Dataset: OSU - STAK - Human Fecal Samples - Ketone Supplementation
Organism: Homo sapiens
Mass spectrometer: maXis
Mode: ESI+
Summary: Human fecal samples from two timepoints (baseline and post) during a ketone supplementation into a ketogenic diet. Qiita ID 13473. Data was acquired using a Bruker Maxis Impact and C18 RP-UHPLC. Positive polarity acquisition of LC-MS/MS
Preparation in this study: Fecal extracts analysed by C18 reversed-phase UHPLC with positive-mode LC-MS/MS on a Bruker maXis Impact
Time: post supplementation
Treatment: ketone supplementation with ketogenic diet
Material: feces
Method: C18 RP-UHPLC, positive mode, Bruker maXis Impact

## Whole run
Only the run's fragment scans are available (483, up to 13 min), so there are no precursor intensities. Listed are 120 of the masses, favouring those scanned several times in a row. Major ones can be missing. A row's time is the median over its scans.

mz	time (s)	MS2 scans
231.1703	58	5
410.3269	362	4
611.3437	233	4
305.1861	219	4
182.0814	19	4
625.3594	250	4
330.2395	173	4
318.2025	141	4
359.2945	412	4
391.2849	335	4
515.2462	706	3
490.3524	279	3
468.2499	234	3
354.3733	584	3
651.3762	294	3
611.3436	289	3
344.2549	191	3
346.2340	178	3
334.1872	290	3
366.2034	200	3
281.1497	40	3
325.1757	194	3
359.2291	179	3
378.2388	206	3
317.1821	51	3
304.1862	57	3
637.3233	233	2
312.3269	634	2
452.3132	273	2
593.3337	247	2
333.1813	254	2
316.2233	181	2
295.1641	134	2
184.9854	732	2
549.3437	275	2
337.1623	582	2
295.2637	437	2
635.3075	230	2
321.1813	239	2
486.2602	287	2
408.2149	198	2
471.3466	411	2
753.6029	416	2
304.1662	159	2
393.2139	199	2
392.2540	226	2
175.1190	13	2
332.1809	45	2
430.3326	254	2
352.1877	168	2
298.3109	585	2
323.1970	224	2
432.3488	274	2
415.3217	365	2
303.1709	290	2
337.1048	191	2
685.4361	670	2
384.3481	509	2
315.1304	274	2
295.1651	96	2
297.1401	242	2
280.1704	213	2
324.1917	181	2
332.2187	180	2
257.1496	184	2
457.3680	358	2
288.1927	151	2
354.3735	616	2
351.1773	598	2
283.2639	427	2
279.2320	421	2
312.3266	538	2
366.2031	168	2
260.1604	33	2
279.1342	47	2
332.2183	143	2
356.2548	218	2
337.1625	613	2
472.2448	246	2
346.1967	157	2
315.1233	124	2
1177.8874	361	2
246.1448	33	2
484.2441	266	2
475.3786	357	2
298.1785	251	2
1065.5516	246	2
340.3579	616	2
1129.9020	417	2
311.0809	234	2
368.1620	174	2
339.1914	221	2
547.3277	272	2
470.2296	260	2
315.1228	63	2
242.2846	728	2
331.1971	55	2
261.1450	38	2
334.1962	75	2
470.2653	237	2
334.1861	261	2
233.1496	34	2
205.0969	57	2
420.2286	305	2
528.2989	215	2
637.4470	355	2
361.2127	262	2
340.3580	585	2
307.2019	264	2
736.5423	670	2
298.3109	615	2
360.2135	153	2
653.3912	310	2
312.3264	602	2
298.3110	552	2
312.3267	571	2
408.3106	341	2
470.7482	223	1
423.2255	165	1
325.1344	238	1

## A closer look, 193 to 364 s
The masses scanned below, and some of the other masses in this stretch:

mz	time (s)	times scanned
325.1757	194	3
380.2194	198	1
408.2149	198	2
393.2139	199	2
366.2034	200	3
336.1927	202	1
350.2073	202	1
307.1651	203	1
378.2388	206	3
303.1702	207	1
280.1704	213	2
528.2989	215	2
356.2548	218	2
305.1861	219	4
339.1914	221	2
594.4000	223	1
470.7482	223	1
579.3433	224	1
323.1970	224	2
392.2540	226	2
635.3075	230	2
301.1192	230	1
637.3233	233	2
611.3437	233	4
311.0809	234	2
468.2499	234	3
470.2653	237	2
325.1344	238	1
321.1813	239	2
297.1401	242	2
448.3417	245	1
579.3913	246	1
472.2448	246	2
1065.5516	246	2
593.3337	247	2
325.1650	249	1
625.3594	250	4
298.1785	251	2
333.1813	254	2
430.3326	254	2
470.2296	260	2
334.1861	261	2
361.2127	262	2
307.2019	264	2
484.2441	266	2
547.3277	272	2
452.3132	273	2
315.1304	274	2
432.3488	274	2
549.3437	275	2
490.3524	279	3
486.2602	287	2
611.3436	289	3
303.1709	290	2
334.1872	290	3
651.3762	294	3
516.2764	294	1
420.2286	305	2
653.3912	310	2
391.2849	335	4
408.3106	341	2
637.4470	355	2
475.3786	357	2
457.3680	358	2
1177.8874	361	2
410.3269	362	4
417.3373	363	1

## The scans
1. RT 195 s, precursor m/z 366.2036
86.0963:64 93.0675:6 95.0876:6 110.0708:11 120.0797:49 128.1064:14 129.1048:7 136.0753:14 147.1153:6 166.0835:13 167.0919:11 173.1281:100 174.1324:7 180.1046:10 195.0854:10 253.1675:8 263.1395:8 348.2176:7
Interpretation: Likely formula C18H27N3O5 ([M+H]+, ion C18H28N3O5+). Likely class: Polypeptides.
Ranked candidates for C18H27N3O5 [M+H]+:
- Ser-Leu-Phe, CC(C)CC(NC(=O)C(N)CO)C(=O)NC(Cc1ccccc1)C(=O)O, p=0.21
- Ser-Ile-Phe, CCC(C)C(NC(=O)C(N)CO)C(=O)NC(Cc1ccccc1)C(=O)O, p=0.05
- Leu-Ser-Phe, CC(C)CC(N)C(=O)NC(CO)C(=O)NC(Cc1ccccc1)C(=O)O, p=0.03
- something else, p=0.71
Assigned peaks:
- 263.1395 = C14H19N2O3+
- 173.1281 = C8H17N2O2+
- 136.0753 = C8H10NO+
- 128.1064 = C7H14NO+
- 120.0797 = C8H10N+
- 110.0708 = C5H8N3+
- 86.0963 = C5H12N+

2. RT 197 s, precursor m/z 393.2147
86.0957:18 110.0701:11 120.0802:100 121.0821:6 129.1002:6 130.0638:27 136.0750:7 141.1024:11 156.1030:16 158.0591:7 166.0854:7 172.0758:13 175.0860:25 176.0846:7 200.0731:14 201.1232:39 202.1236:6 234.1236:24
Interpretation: Likely formula C19H28N4O5 ([M+H]+, ion C19H29N4O5+). Likely class: Polypeptides.
Assigned peaks:
- 234.1236 = C12H16N3O2+
- 201.1232 = C9H17N2O3+
- 175.0860 = C10H11N2O+
- 172.0758 = C11H10NO+
- 166.0854 = C9H12NO2+
- 158.0591 = C10H8NO+
- 141.1024 = C7H13N2O+
- 136.0750 = C8H10NO+
- 130.0638 = C9H8N+
- 120.0802 = C8H10N+
- 110.0701 = C5H8N3+
- 86.0957 = C5H12N+

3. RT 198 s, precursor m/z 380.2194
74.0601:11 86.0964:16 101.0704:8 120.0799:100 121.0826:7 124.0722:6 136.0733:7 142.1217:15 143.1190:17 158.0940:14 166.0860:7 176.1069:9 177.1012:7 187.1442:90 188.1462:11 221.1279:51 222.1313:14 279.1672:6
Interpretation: [M+H]+ of C19H29N3O5; a weak lead is Thr-Leu-Phe, CC(C)CC(NC(=O)C(N)C(C)O)C(=O)NC(Cc1ccccc1)C(=O)O or something close to it. Likely class: Polypeptides.
Ranked candidates for C19H29N3O5 [M+H]+:
- Thr-Leu-Phe, CC(C)CC(NC(=O)C(N)C(C)O)C(=O)NC(Cc1ccccc1)C(=O)O, p=0.09
- Thr-Phe-Leu, CC(C)CC(NC(=O)C(Cc1ccccc1)NC(=O)C(N)C(C)O)C(=O)O, p=0.06
- Thr-Phe-Ile, CCC(C)C(NC(=O)C(Cc1ccccc1)NC(=O)C(N)C(C)O)C(=O)O, p=0.04
- Thr-Ile-Phe, CCC(C)C(NC(=O)C(N)C(C)O)C(=O)NC(Cc1ccccc1)C(=O)O, p=0.04
- something else, p=0.77
Assigned peaks:
- 221.1279 = C12H17N2O2+
- 187.1442 = C9H19N2O2+
- 177.1012 = C10H13N2O+
- 176.1069 = C11H14NO+
- 166.0860 = C9H12NO2+
- 142.1217 = C8H16NO+
- 120.0799 = C8H10N+
- 101.0704 = C4H9N2O+
- 86.0964 = C5H12N+
- 74.0601 = C3H8NO+

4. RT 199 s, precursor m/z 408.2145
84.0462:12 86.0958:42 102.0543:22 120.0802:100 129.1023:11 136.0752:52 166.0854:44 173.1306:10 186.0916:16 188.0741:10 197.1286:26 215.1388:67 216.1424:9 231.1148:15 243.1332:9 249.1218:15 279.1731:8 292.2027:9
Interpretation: [M+H]+ of C20H29N3O6; a weak lead is Glu-Leu-Phe, CC(C)CC(NC(=O)C(N)CCC(=O)O)C(=O)NC(Cc1ccccc1)C(=O)O or something close to it. Likely class: Polypeptides.
Assigned peaks:
- 249.1218 = C13H17N2O3+
- 243.1332 = C11H19N2O4+
- 231.1148 = C18H15+
- 215.1388 = C10H19N2O3+
- 197.1286 = C10H17N2O2+
- 186.0916 = C12H12NO+
- 166.0854 = C9H12NO2+
- 136.0752 = C8H10NO+
- 129.1023 = C6H13N2O+
- 120.0802 = C8H10N+
- 102.0543 = C4H8NO2+
- 86.0958 = C5H12N+

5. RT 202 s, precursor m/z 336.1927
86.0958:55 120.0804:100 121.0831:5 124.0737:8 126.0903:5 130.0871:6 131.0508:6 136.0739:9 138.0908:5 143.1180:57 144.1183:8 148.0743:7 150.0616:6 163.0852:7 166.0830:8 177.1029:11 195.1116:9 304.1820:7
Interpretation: Likely formula C17H25N3O4 ([M+H]+, ion C17H26N3O4+).
Ranked candidates for C17H25N3O4 [M+H]+:
- Gly-Ile-Phe, CCC(C)C(NC(=O)CN)C(=O)NC(Cc1ccccc1)C(=O)O, p=0.22
- Gly-Leu-Phe, CC(C)CC(NC(=O)CN)C(=O)NC(Cc1ccccc1)C(=O)O, p=0.19
- something else, p=0.59
Assigned peaks:
- 195.1116 = C10H15N2O2+
- 163.0852 = C9H11N2O+
- 148.0743 = C9H10NO+
- 143.1180 = C7H15N2O+
- 138.0908 = C8H12NO+
- 126.0903 = C7H12NO+
- 120.0804 = C8H10N+
- 86.0958 = C5H12N+

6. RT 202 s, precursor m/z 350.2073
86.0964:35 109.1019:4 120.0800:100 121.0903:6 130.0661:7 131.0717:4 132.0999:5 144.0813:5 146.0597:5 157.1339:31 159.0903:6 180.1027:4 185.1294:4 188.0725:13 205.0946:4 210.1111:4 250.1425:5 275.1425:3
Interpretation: [M+H]+ of C18H27N3O4; a weak lead is Ala-Leu-Phe, CC(C)CC(NC(=O)C(C)N)C(=O)NC(Cc1ccccc1)C(=O)O or something close to it.
Ranked candidates for C18H27N3O4 [M+H]+:
- Ala-Leu-Phe, CC(C)CC(NC(=O)C(C)N)C(=O)NC(Cc1ccccc1)C(=O)O, p=0.06
- Ala-Ile-Phe, CCC(C)C(NC(=O)C(C)N)C(=O)NC(Cc1ccccc1)C(=O)O, p=0.05
- Ala-Phe-Leu, CC(C)CC(NC(=O)C(Cc1ccccc1)NC(=O)C(C)N)C(=O)O, p=0.05
- Leu-Ala-Phe, CC(C)CC(N)C(=O)NC(C)C(=O)NC(Cc1ccccc1)C(=O)O, p=0.04
- something else, p=0.80
Assigned peaks:
- 250.1425 = C14H20NO3+
- 159.0903 = C10H11N2+
- 157.1339 = C8H17N2O+
- 146.0597 = C9H8NO+
- 120.0800 = C8H10N+
- 86.0964 = C5H12N+

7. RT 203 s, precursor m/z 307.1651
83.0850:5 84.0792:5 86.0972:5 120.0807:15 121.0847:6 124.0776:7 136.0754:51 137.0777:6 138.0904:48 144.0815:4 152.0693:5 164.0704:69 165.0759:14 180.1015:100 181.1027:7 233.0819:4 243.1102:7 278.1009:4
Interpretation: Ion formula C16H23N2O4+; adduct and structure open. A better scan would help confirm this.
Assigned peaks:
- 180.1015 = C10H14NO2+
- 164.0704 = C9H10NO2+
- 152.0693 = C8H10NO2+
- 138.0904 = C8H12NO+
- 136.0754 = C8H10NO+
- 120.0807 = C8H10N+
- 83.0850 = C6H11+

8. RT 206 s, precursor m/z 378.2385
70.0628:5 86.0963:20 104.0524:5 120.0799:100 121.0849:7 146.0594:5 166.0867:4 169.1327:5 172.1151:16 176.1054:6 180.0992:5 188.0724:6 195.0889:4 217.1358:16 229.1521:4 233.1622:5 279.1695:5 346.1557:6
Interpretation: [M+H]+ of C20H31N3O4; a weak lead is Phe-Leu-Val, CC(C)CC(NC(=O)C(N)Cc1ccccc1)C(=O)NC(C(=O)O)C(C)C or something close to it.
Assigned peaks:
- 279.1695 = C15H23N2O3+ (C5H9NO lost)
- 176.1054 = C11H14NO+
- 169.1327 = C9H17N2O+
- 146.0594 = C9H8NO+
- 120.0799 = C8H10N+
- 86.0963 = C5H12N+

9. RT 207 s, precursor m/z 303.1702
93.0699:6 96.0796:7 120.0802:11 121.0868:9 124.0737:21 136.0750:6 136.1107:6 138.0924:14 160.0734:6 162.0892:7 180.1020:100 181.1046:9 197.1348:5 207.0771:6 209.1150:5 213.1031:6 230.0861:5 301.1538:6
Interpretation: Likely formula C17H22N2O3 ([M+H]+, ion C17H23N2O3+). A better scan would help confirm this.
Assigned peaks:
- 180.1020 = C10H14NO2+
- 136.1107 = C9H14N+
- 136.0750 = C8H10NO+
- 120.0802 = C8H10N+
- 96.0796 = C6H10N+
- 93.0699 = C7H9+

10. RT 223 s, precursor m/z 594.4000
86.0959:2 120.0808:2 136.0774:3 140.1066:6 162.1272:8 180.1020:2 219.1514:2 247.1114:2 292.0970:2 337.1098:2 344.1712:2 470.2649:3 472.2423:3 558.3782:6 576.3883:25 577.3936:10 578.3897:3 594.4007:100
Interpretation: Likely formula C33H55NO8 ([M+H]+, ion C33H56NO8+). Likely class: Steroids and steroid derivatives.
Assigned peaks:
- 594.4007 = C33H56NO8+ (precursor)
- 576.3883 = C33H54NO7+ (H2O lost)
- 558.3782 = C33H52NO6+ (2 H2O lost)
- 292.0970 = C18H14NO3+
- 247.1114 = C18H15O+
- 180.1020 = C10H14NO2+
- 162.1272 = C11H16N+
- 140.1066 = C8H14NO+
- 120.0808 = C8H10N+
- 86.0959 = C5H12N+

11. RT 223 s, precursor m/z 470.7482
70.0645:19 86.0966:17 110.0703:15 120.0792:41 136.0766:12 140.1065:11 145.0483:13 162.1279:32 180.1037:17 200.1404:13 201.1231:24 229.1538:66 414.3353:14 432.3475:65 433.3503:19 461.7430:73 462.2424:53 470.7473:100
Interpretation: Fragments with one fitting formula: 162.1279 C11H16N+, 140.1065 C8H14NO+, 110.0703 C5H8N3+, 86.0966 C5H12N+, 70.0645 C4H8N+. Often a marker: 110.0703 (histidine immonium), 86.0966 (leucine or isoleucine immonium), 70.0645 (proline immonium); isomers are possible.

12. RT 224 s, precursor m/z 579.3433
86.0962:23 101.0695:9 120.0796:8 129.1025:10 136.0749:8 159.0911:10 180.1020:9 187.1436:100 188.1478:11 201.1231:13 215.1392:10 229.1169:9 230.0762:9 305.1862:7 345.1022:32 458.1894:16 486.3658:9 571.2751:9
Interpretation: Fragments with one fitting formula: 159.0911 C10H11N2+, 129.1025 C6H13N2O+, 120.0796 C8H10N+, 86.0962 C5H12N+. Often a marker: 86.0962 (leucine or isoleucine immonium); isomers are possible.

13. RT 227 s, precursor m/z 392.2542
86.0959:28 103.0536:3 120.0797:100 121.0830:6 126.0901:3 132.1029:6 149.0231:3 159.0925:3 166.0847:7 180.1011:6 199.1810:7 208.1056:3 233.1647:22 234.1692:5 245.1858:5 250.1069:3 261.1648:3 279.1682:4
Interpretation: [M+H]+ of C21H33N3O4; a weak lead is Phe-Leu-Ile, CCC(C)C(NC(=O)C(CC(C)C)NC(=O)C(N)Cc1ccccc1)C(=O)O or something close to it. Likely class: Polypeptides.
Assigned peaks:
- 279.1682 = C15H23N2O3+
- 245.1858 = C12H25N2O3+
- 233.1647 = C14H21N2O+
- 180.1011 = C10H14NO2+
- 166.0847 = C9H12NO2+
- 120.0797 = C8H10N+
- 86.0959 = C5H12N+

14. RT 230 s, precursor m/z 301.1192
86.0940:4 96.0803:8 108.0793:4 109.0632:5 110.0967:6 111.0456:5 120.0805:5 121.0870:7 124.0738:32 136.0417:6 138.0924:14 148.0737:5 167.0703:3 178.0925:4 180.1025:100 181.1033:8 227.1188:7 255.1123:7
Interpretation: Fragments with one fitting formula: 110.0967 C7H12N+, 96.0803 C6H10N+.

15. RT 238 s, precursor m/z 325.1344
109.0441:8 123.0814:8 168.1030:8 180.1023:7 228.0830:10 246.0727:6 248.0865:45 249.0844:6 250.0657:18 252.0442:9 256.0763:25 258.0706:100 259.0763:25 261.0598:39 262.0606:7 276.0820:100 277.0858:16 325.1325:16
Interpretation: [M+H]+ of C19H17FN2O2; best candidate, uncertain: CNCCCC1(c2ccc(F)cc2)OC(=O)c2cc(C#N)ccc21. Likely class: Benzene and substituted derivatives.
Ranked candidates for C19H17FN2O2 [M+H]+:
- CNCCCC1(c2ccc(F)cc2)OC(=O)c2cc(C#N)ccc21, p=0.55
- something else, p=0.45
Assigned peaks:
- 325.1325 = C19H18FN2O2+ (precursor)
- 276.0820 = C18H11FNO+
- 258.0706 = C18H9FN+
- 256.0763 = C15H11FNO2+ (C4H7N lost)
- 252.0442 = C15H7FNO2+ (C4H11N lost)
- 250.0657 = C16H9FNO+ (C3H9NO lost)
- 248.0865 = C17H11FN+ (C2H7NO2 lost)
- 109.0441 = C7H6F+

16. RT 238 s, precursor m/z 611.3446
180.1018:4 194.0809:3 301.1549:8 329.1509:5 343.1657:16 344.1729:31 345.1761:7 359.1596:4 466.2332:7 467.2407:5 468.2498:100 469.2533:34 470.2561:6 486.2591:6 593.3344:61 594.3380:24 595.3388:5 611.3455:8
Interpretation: Likely formula C33H46N4O7 ([M+H]+, ion C33H47N4O7+). Likely class: Tetrapyrroles and derivatives.
Ranked candidates for C33H46N4O7 [M+H]+:
- CCC1C(C=C2NC(Cc3[nH]c(CC4NC(=O)C(C(C)O)=C4C)c(C)c3CCC(=O)O)=C(CCC(=O)O)C2C)NC(=O)C1C, p=0.06
- CC=C1C(O)NC(Cc2[nH]c(C=c3[nH]c(=C(O)C4NC(=O)C(C)C4CC)c(C)c3CCC(=O)O)c(CCC(=O)O)c2C)C1C, p=0.06
- something else, p=0.88
Assigned peaks:
- 611.3455 = C33H47N4O7+ (precursor)
- 593.3344 = C33H45N4O6+ (H2O lost)
- 486.2591 = C26H36N3O6+
- 467.2407 = C28H35O6+
- 466.2332 = C26H32N3O5+
- 359.1596 = C19H23N2O5+
- 344.1729 = C22H22N3O+
- 343.1657 = C19H23N2O4+
- 301.1549 = C17H21N2O3+
- 180.1018 = C10H14NO2+

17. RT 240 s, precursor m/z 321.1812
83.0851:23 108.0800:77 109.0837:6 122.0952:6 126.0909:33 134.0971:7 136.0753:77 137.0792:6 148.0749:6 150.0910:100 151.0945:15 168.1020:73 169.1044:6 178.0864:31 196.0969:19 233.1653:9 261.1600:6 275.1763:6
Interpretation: Likely formula C17H24N2O4 ([M+H]+, ion C17H25N2O4+).
Assigned peaks:
- 261.1600 = C15H21N2O2+ (C2H4O2 lost)
- 196.0969 = C10H14NO3+
- 178.0864 = C10H12NO2+
- 168.1020 = C9H14NO2+
- 150.0910 = C9H12NO+
- 148.0749 = C9H10NO+
- 136.0753 = C8H10NO+
- 126.0909 = C7H12NO+
- 122.0952 = C8H12N+
- 108.0800 = C7H10N+
- 83.0851 = C6H11+

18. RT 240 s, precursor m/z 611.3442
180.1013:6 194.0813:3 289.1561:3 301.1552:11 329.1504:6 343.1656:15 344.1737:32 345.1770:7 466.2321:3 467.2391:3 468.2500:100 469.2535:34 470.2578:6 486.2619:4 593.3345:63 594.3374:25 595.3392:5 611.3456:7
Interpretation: Likely formula C33H46N4O7 ([M+H]+, ion C33H47N4O7+). Likely class: Tetrapyrroles and derivatives.
Ranked candidates for C33H46N4O7 [M+H]+:
- CCC1C(C=C2NC(Cc3[nH]c(CC4NC(=O)C(C(C)O)=C4C)c(C)c3CCC(=O)O)=C(CCC(=O)O)C2C)NC(=O)C1C, p=0.06
- CC=C1C(O)NC(Cc2[nH]c(C=c3[nH]c(=C(O)C4NC(=O)C(C)C4CC)c(C)c3CCC(=O)O)c(CCC(=O)O)c2C)C1C, p=0.06
- something else, p=0.88
Assigned peaks:
- 611.3456 = C33H47N4O7+ (precursor)
- 593.3345 = C33H45N4O6+ (H2O lost)
- 486.2619 = C31H36NO4+
- 344.1737 = C22H22N3O+
- 343.1656 = C19H23N2O4+
- 301.1552 = C17H21N2O3+
- 180.1013 = C10H14NO2+

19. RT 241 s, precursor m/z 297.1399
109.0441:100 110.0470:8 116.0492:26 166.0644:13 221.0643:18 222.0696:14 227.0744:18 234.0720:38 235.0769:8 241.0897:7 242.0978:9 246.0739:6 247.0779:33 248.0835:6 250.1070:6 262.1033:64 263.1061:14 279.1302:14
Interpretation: [M+H]+ of Didesmethyl-citalopram (C18H17FN2O); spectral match. NCCCC1(c2ccc(F)cc2)OCc2cc(C#N)ccc21.
Assigned peaks:
- 247.0779 = C17H10FN+•
- 242.0978 = C15H13FNO+ (C3H5N lost)
- 227.0744 = C14H10FNO+•
- 222.0696 = C15H9FN+ (C3H9NO lost)
- 166.0644 = C12H8N+
- 109.0441 = C7H6F+ fluorobenzyl

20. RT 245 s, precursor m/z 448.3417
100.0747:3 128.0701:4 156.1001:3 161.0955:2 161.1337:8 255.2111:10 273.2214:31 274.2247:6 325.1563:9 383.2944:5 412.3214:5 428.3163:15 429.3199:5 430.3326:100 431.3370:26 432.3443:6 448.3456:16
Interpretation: Ion formula C27H46NO4+; adduct and structure open.

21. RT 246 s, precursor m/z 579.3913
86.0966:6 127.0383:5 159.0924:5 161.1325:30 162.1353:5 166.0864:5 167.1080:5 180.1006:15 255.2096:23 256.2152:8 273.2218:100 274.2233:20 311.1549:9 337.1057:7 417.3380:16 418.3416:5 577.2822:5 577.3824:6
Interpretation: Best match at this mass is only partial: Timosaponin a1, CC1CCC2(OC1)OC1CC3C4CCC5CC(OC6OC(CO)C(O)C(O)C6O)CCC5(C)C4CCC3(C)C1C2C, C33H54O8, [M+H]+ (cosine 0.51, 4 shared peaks). Mass differences fit C6H10O5 to 417.3380. Fragments with one fitting formula: 166.0864 C9H12NO2+, 161.1325 C12H17+, 86.0966 C5H12N+.

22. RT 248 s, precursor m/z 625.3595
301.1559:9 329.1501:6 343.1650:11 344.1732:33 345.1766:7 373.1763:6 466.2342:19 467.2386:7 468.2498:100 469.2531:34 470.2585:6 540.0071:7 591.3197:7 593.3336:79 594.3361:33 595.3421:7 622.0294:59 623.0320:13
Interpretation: Likely formula C34H48N4O7 ([M+H]+, ion C34H49N4O7+). Likely class: Tetrapyrroles and derivatives.
Assigned peaks:
- 593.3336 = C33H45N4O6+ (CH4O lost)
- 344.1732 = C22H22N3O+
- 343.1650 = C19H23N2O4+
- 329.1501 = C18H21N2O4+

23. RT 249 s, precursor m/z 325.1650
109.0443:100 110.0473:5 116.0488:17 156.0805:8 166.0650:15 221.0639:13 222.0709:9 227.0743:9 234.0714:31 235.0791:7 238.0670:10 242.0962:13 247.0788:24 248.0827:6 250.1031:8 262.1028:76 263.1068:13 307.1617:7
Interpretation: Fragments with one fitting formula: 156.0805 C11H10N+, 116.0488 C8H6N+.

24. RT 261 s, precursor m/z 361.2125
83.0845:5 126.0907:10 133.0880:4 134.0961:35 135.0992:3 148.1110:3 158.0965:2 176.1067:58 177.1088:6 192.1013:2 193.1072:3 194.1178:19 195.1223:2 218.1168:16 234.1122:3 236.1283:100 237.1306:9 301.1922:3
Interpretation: Fragments with one fitting formula: 134.0961 C9H12N+, 83.0845 C6H11+.

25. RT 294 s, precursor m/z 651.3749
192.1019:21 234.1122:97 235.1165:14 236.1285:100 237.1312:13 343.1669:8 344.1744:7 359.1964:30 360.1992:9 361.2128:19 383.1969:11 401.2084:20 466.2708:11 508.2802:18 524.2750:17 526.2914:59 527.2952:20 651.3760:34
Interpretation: Tentative composition C36H51N4O7+.
Assigned peaks:
- 651.3760 = C36H51N4O7+ (precursor)
- 383.1969 = C22H27N2O4+
- 359.1964 = C20H27N2O4+
- 344.1744 = C22H22N3O+
- 236.1285 = C13H18NO3+
- 234.1122 = C13H16NO3+
- 192.1019 = C11H14NO2+

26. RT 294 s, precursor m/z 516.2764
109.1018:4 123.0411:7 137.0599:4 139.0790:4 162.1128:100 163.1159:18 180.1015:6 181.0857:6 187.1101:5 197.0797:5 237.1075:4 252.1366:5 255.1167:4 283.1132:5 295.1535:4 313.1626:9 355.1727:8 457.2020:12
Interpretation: Mass differences fit C3H9N to 457.2020. Fragments with one fitting formula: 162.1128 C7H16NO3+.

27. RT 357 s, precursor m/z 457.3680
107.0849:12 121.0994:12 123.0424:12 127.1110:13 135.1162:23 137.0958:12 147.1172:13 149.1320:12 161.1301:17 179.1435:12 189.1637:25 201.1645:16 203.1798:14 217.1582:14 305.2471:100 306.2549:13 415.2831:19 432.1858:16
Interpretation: Ion formula C30H49O3+; adduct and structure open.
Assigned peaks:
- 306.2549 = C20H34O2+•
- 305.2471 = C20H33O2+
- 217.1582 = C15H21O+
- 203.1798 = C15H23+
- 189.1637 = C14H21+
- 149.1320 = C11H17+
- 147.1172 = C11H15+
- 137.0958 = C9H13O+
- 135.1162 = C10H15+
- 127.1110 = C8H15O+
- 107.0849 = C8H11+

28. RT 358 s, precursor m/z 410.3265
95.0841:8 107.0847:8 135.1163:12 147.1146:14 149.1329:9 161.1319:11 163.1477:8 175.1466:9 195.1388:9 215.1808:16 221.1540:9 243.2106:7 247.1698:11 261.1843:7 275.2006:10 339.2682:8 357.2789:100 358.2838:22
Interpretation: Formula C24H40O4, ion [M+NH4]+. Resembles Deoxycholic acid (CC(CCC(=O)O)C1CCC2C3CCC4CC(O)CCC4(C)C3CC(O)C12C) but not peak for peak; possibly an isomer. The spectrum does not separate it from ChenoDeoxyCholic acid (CC(CCC(=O)O)C1CCC2C3C(O)CC4CC(O)CCC4(C)C3CCC12C). Class: Lipids and lipid-like molecules > Steroids and steroid derivatives.
Assigned peaks:
- 357.2789 = C24H37O2+ (2 H2O + NH3 lost)
- 339.2682 = C24H35O+
- 221.1540 = C14H21O2+
- 175.1466 = C13H19+
- 163.1477 = C12H19+
- 161.1319 = C12H17+
- 149.1329 = C11H17+
- 135.1163 = C10H15+
- 107.0847 = C8H11+

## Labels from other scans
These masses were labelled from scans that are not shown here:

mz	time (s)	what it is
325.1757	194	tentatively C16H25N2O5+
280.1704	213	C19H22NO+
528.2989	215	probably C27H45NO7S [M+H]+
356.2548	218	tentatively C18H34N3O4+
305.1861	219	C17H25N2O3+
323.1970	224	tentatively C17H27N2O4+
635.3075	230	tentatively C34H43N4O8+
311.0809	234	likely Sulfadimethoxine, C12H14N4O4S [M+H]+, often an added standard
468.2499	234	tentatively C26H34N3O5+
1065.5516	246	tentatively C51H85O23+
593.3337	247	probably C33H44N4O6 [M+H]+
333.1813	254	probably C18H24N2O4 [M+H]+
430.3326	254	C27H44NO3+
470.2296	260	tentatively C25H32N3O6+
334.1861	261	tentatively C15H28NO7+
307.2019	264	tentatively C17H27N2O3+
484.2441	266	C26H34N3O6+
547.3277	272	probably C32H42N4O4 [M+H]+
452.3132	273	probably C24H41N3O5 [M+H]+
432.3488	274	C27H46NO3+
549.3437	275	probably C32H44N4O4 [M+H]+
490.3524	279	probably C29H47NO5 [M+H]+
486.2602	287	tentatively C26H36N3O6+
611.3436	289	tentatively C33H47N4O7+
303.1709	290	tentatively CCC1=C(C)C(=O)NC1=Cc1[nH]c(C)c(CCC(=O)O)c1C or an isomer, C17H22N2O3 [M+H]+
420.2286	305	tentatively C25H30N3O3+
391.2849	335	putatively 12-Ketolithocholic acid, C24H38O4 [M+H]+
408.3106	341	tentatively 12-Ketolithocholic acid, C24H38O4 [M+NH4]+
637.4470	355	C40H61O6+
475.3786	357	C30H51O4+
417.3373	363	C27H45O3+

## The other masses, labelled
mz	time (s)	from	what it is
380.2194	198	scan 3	tentatively Thr-Leu-Phe or an isomer, C19H29N3O5 [M+H]+
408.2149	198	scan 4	tentatively Glu-Leu-Phe or an isomer, C20H29N3O6 [M+H]+
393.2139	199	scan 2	probably C19H28N4O5 [M+H]+
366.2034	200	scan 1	probably C18H27N3O5 [M+H]+
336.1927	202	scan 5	probably C17H25N3O4 [M+H]+
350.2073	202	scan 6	tentatively Ala-Leu-Phe or an isomer, C18H27N3O4 [M+H]+
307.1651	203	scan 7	probably C16H23N2O4+
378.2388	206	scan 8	tentatively Phe-Leu-Val or an isomer, C20H31N3O4 [M+H]+
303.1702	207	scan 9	probably C17H22N2O3 [M+H]+
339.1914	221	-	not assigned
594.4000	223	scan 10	probably C33H55NO8 [M+H]+
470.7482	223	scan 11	not assigned
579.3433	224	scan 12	not assigned
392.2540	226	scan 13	tentatively Phe-Leu-Ile or an isomer, C21H33N3O4 [M+H]+
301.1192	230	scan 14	not assigned
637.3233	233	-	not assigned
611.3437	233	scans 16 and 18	probably C33H46N4O7 [M+H]+
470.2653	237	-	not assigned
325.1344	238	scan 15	tentatively CNCCCC1(c2ccc(F)cc2)OC(=O)c2cc(C#N)ccc21, C19H17FN2O2 [M+H]+
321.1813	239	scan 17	probably C17H24N2O4 [M+H]+
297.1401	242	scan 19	putatively Didesmethyl-citalopram, C18H17FN2O [M+H]+
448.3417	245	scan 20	probably C27H46NO4+
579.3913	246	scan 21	not assigned
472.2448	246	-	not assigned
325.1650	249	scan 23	not assigned
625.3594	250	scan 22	probably C34H48N4O7 [M+H]+
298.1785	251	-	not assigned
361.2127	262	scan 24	not assigned
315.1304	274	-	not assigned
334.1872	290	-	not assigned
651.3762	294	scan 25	tentatively C36H51N4O7+
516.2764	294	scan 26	not assigned
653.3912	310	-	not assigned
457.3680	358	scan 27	C30H49O3+
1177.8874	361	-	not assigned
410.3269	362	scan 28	tentatively Deoxycholic acid or an isomer, C24H40O4 [M+NH4]+